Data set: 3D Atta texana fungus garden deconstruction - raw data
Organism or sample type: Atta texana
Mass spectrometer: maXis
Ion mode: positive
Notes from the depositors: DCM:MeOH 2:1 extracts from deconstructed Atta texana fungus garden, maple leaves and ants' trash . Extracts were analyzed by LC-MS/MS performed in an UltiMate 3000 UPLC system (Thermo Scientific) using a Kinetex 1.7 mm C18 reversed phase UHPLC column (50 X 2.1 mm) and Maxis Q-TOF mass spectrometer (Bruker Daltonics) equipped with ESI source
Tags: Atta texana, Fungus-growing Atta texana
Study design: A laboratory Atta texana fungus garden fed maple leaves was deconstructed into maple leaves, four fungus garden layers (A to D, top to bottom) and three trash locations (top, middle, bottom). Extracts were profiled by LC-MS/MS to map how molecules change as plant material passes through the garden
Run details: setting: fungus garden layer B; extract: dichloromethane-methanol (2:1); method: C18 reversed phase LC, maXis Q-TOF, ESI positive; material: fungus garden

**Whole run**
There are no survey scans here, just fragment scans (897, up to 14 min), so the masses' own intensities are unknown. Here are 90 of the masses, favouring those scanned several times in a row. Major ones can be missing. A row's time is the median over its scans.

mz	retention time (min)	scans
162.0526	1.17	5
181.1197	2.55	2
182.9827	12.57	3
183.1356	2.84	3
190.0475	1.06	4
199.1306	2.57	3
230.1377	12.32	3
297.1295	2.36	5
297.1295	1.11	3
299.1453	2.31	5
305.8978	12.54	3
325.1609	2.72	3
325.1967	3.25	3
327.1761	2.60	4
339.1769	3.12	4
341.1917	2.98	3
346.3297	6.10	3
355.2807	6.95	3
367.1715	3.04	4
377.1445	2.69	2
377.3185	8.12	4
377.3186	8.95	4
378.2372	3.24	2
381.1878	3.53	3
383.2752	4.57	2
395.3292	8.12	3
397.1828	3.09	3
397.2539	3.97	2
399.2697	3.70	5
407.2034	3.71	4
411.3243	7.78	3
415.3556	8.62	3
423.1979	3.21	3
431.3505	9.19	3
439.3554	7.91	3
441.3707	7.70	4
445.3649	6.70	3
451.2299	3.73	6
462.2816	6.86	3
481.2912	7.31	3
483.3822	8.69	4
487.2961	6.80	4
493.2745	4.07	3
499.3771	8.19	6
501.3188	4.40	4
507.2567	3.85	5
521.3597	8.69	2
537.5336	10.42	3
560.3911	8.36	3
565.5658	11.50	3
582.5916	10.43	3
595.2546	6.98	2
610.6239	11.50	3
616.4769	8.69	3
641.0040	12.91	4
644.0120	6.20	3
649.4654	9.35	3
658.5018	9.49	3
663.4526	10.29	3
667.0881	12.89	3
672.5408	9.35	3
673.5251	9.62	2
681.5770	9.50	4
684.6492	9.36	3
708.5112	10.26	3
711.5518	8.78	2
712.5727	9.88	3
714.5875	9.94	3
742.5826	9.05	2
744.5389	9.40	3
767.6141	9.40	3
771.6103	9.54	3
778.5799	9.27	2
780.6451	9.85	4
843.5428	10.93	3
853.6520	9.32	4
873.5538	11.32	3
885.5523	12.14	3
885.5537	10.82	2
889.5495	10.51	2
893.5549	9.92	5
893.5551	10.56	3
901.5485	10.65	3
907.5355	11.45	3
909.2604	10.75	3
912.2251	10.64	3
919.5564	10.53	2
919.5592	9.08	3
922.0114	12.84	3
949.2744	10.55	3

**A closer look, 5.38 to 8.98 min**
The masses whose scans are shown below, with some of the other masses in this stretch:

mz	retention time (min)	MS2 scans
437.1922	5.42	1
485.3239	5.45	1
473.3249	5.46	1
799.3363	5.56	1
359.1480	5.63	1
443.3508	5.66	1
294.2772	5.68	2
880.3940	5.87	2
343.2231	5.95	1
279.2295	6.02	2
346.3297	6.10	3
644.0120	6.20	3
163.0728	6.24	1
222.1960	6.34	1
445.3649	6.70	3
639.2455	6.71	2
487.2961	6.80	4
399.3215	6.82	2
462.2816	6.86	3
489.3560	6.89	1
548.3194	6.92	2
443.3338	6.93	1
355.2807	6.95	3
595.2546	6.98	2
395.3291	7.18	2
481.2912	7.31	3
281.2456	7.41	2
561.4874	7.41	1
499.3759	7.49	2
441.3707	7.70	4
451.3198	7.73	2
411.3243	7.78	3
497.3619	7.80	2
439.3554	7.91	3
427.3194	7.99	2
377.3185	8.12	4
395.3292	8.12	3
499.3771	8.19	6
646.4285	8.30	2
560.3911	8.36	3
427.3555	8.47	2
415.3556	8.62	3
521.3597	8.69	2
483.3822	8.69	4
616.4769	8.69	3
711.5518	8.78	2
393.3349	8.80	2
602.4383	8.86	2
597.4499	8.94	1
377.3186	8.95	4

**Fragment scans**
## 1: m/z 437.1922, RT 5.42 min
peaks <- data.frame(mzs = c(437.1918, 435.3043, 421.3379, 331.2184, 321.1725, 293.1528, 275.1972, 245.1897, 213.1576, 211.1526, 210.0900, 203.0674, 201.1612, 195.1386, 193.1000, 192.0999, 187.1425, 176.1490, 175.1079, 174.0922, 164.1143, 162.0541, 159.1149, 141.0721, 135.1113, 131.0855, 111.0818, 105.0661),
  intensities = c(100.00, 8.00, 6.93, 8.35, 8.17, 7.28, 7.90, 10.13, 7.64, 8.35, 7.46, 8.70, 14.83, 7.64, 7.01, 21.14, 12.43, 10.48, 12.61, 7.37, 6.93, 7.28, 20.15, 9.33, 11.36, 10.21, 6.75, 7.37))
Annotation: Tentative composition C24H30NaO6+. This scan alone may not settle the call.

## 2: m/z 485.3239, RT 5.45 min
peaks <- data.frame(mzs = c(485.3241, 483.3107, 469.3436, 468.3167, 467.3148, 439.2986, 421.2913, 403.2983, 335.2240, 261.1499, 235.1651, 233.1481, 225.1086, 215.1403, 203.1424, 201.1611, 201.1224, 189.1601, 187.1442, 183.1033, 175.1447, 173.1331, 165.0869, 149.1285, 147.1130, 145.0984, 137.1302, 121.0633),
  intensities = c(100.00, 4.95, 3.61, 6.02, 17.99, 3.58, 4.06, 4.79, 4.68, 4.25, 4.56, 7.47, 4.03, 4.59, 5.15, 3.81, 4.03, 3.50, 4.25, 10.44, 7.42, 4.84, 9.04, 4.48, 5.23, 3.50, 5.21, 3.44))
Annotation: Composition C30H45O5+; not identified further. This scan alone may not settle the call.

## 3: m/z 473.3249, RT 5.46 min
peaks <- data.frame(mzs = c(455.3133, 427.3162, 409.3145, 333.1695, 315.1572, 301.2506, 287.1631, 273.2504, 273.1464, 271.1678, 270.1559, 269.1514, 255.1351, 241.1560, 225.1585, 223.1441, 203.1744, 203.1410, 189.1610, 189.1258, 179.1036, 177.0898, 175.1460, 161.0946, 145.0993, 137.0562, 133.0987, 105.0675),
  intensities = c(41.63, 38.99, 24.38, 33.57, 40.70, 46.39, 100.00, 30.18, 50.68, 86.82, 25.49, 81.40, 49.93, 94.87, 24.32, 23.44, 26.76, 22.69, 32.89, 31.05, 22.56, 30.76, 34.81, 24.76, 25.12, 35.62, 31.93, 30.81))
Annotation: Composition C29H45O5+; not identified further. This scan alone may not settle the call. Some main peaks are unassigned, so the spectrum may be mixed.

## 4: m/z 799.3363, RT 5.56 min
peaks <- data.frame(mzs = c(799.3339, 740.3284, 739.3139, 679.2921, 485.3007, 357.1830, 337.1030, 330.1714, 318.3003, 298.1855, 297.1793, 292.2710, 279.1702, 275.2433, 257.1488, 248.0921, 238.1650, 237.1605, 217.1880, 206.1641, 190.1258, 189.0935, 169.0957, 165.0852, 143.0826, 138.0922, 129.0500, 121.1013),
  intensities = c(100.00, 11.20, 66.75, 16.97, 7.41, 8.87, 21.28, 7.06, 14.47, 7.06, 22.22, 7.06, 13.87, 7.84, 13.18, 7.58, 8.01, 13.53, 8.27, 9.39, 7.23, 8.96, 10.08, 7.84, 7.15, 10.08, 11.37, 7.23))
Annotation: Mass differences fit C2H4O2 to 739.3139. Small ions: 121.1013 C9H13+. No confident formula. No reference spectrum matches.

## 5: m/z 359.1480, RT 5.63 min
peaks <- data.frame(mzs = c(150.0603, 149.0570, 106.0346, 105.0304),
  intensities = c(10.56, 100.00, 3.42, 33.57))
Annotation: Tentative composition C20H23O6+. Another ion of the same compound would help confirm this. Some main peaks are unassigned, so the spectrum may be mixed.

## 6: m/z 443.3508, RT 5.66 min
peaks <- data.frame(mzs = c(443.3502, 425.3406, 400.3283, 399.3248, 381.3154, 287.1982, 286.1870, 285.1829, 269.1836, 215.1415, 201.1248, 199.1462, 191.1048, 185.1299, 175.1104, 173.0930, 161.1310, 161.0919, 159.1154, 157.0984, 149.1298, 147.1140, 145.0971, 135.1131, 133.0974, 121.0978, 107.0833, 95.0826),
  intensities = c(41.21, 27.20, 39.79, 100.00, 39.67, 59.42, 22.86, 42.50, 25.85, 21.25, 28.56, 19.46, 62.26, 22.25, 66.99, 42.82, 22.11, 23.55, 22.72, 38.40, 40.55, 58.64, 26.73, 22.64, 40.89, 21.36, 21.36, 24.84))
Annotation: Tentative composition C29H47O3+. Another ion of the same compound would help confirm this. Some main peaks are unassigned, so the spectrum may be mixed.

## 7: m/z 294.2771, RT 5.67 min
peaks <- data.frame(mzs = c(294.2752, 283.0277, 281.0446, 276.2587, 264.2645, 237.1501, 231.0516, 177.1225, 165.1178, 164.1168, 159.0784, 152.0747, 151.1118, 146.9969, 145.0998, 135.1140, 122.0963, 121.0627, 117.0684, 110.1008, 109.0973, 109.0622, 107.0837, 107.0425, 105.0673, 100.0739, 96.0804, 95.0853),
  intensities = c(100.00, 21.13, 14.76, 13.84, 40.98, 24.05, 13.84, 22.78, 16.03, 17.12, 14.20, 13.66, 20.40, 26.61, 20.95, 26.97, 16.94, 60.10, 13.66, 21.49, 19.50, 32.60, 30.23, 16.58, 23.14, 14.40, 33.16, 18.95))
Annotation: Tentative composition C19H36NO+. This scan alone may not settle the call.

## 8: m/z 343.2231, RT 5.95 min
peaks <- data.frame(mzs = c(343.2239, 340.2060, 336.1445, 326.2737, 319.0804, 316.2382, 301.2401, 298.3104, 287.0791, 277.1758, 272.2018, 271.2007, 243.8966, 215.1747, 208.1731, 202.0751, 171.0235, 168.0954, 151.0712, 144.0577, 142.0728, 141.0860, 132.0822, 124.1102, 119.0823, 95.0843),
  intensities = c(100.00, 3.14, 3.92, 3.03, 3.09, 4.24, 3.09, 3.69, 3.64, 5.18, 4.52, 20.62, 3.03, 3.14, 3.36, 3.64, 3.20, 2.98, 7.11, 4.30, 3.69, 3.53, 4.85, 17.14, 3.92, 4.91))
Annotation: Tentative composition C20H32NaO3+. This scan alone may not settle the call.

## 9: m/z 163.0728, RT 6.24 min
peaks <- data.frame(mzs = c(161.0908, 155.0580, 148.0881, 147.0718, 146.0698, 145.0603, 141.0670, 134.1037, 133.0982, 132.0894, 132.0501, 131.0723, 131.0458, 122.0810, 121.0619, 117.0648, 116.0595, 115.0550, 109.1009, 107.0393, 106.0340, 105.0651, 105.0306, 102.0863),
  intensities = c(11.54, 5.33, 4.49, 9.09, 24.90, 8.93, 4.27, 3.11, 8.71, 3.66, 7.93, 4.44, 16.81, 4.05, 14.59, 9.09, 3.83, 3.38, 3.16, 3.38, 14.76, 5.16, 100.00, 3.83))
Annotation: Mass differences fit CH4O to 131.0458, C2H2O to 121.0619. Small ions: 145.0603 C5H9N2O3+. Tentative formulas, best first: C8H12NaO2+ 0.09. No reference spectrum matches.

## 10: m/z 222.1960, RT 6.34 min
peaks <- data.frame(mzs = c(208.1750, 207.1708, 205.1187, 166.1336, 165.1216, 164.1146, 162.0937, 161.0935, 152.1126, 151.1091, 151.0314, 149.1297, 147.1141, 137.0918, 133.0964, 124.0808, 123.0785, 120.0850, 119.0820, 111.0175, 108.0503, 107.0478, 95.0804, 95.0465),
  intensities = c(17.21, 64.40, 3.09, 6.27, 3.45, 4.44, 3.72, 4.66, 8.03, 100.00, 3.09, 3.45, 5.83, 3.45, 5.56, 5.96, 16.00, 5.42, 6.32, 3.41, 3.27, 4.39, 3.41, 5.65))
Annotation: Small ions: 166.1336 C9H16N3+. No confident formula. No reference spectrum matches.

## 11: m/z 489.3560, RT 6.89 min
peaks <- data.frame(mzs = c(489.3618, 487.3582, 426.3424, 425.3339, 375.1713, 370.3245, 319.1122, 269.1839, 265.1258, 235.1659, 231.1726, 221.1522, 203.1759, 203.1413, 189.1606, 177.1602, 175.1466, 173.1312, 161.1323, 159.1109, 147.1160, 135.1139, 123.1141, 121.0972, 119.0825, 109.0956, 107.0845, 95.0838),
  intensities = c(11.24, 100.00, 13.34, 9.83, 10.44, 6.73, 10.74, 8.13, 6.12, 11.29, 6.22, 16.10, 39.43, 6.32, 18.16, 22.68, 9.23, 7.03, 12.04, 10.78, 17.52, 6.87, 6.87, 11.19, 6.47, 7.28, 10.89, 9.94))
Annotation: Composition C30H49O5+; not identified further. This scan alone may not settle the call. Some main peaks are unassigned, so the spectrum may be mixed.

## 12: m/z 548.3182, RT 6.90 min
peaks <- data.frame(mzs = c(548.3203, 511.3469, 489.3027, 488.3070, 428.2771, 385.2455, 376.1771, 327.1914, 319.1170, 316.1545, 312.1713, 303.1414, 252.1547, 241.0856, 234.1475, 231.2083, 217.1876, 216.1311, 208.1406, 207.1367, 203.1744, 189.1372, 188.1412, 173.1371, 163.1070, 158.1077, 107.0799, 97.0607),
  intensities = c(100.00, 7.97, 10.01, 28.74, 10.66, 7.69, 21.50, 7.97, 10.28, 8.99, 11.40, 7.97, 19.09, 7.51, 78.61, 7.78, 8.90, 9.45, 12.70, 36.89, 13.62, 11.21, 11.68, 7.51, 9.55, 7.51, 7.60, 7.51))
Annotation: Composition C28H47NNaO8+; not identified further. This scan alone may not settle the call.

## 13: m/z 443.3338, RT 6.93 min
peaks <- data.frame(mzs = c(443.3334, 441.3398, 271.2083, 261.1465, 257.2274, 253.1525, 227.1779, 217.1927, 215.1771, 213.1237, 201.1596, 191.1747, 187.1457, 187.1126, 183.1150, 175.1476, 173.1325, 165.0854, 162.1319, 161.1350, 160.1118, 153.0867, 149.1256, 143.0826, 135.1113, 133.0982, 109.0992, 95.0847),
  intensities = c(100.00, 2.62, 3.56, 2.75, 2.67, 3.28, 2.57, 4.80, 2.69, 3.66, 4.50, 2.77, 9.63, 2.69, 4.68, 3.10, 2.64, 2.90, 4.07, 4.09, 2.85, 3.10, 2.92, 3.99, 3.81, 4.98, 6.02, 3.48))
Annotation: Small ions: 173.1325 C13H17+, 160.1118 C11H14N+, 95.0847 C7H11+. No confident formula. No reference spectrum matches.

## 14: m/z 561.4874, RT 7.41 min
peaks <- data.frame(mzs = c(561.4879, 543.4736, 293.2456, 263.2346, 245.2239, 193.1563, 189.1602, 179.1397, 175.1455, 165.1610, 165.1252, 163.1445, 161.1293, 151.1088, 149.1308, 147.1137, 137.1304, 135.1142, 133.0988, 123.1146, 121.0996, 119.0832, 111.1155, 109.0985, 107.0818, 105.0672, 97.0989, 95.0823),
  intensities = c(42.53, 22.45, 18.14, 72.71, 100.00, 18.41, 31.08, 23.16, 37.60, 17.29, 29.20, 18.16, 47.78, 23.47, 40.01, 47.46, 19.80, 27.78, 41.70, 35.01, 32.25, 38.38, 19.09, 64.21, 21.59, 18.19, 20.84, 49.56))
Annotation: Composition C36H65O4+; not identified further. This scan alone may not settle the call. Some main peaks are unassigned, so the spectrum may be mixed.

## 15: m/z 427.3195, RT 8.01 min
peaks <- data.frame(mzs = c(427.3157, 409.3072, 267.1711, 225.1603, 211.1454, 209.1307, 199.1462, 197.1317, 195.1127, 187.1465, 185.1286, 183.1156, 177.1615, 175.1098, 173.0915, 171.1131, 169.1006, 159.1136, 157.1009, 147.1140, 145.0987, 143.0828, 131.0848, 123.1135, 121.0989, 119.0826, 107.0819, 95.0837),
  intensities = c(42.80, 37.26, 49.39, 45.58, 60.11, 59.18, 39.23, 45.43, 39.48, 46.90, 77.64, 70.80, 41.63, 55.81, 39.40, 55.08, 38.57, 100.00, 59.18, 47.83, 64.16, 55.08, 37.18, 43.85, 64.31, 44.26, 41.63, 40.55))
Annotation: Tentative composition C28H43O3+. This scan alone may not settle the call. Some main peaks are unassigned, so the spectrum may be mixed.

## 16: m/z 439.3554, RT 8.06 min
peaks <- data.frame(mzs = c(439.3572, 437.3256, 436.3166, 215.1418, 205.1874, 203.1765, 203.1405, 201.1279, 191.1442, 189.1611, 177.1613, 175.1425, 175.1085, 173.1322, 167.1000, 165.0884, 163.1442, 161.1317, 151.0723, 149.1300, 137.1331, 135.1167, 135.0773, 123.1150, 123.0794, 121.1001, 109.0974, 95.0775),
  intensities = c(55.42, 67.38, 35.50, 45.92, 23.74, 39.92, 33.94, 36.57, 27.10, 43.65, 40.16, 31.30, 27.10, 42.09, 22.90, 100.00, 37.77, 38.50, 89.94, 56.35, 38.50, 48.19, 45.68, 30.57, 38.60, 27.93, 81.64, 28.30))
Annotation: Composition C30H47O2+; not identified further. This scan alone may not settle the call. Some main peaks are unassigned, so the spectrum may be mixed.

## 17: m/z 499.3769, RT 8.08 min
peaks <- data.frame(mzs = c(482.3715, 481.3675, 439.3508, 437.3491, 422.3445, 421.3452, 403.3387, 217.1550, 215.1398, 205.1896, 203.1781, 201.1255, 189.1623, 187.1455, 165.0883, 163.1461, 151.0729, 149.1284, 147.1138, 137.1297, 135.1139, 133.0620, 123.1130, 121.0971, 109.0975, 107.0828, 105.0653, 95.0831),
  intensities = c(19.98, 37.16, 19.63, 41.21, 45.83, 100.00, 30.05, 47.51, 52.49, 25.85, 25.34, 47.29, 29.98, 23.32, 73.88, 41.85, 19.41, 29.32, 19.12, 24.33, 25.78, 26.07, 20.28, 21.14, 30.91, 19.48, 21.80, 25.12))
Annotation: Composition C32H51O4+; not identified further. This scan alone may not settle the call. Some main peaks are unassigned, so the spectrum may be mixed.

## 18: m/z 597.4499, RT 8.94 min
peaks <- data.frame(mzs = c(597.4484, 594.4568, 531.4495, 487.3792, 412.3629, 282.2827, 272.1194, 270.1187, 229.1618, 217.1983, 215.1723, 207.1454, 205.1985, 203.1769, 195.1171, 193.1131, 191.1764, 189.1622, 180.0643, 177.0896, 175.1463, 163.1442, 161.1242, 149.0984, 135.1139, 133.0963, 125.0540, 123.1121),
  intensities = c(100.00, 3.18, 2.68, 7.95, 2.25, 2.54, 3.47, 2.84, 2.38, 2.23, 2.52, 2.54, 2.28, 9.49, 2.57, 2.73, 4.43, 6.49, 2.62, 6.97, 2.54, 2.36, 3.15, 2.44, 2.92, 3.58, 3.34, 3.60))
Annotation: Small ions: 163.1442 C7H19N2O2+, 133.0963 C5H13N2O2+. No confident formula. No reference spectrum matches.

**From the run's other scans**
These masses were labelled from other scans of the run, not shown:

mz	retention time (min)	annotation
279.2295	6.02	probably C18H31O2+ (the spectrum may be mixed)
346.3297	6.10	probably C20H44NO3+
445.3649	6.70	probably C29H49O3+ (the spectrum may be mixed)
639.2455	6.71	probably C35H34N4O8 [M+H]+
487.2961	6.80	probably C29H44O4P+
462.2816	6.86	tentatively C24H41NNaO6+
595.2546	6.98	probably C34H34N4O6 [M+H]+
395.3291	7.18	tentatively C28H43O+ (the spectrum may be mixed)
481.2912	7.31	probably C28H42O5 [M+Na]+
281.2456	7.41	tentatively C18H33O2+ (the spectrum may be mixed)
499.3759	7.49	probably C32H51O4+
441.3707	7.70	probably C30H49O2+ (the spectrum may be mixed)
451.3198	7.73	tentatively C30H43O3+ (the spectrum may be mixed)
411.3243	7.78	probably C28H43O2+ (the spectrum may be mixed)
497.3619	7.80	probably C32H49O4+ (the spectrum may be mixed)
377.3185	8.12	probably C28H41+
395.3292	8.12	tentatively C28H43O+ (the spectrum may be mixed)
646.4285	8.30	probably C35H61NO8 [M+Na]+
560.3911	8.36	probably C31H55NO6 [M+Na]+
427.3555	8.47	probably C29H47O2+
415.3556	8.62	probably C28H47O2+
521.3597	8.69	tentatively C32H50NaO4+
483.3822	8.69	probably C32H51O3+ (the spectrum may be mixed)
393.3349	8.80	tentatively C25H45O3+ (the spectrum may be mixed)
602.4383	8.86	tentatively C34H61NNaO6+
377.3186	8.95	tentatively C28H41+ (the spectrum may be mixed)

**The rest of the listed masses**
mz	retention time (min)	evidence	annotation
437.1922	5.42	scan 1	tentatively C24H30NaO6+
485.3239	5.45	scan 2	probably C30H45O5+
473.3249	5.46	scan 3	probably C29H45O5+ (the spectrum may be mixed)
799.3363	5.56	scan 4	unassigned
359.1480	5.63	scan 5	tentatively C20H23O6+ (the spectrum may be mixed)
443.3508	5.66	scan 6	tentatively C29H47O3+ (the spectrum may be mixed)
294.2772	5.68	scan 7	tentatively C19H36NO+
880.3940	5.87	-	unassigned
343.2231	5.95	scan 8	tentatively C20H32NaO3+
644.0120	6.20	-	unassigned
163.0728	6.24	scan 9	unassigned
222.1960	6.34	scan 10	unassigned
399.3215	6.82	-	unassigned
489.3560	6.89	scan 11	probably C30H49O5+ (the spectrum may be mixed)
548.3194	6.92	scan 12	probably C28H47NNaO8+
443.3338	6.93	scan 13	unassigned
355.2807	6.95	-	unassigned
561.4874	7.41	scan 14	probably C36H65O4+ (the spectrum may be mixed)
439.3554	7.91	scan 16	probably C30H47O2+ (the spectrum may be mixed)
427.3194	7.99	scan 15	tentatively C28H43O3+ (the spectrum may be mixed)
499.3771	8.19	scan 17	probably C32H51O4+ (the spectrum may be mixed)
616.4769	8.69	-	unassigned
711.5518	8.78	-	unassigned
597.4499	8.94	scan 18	unassigned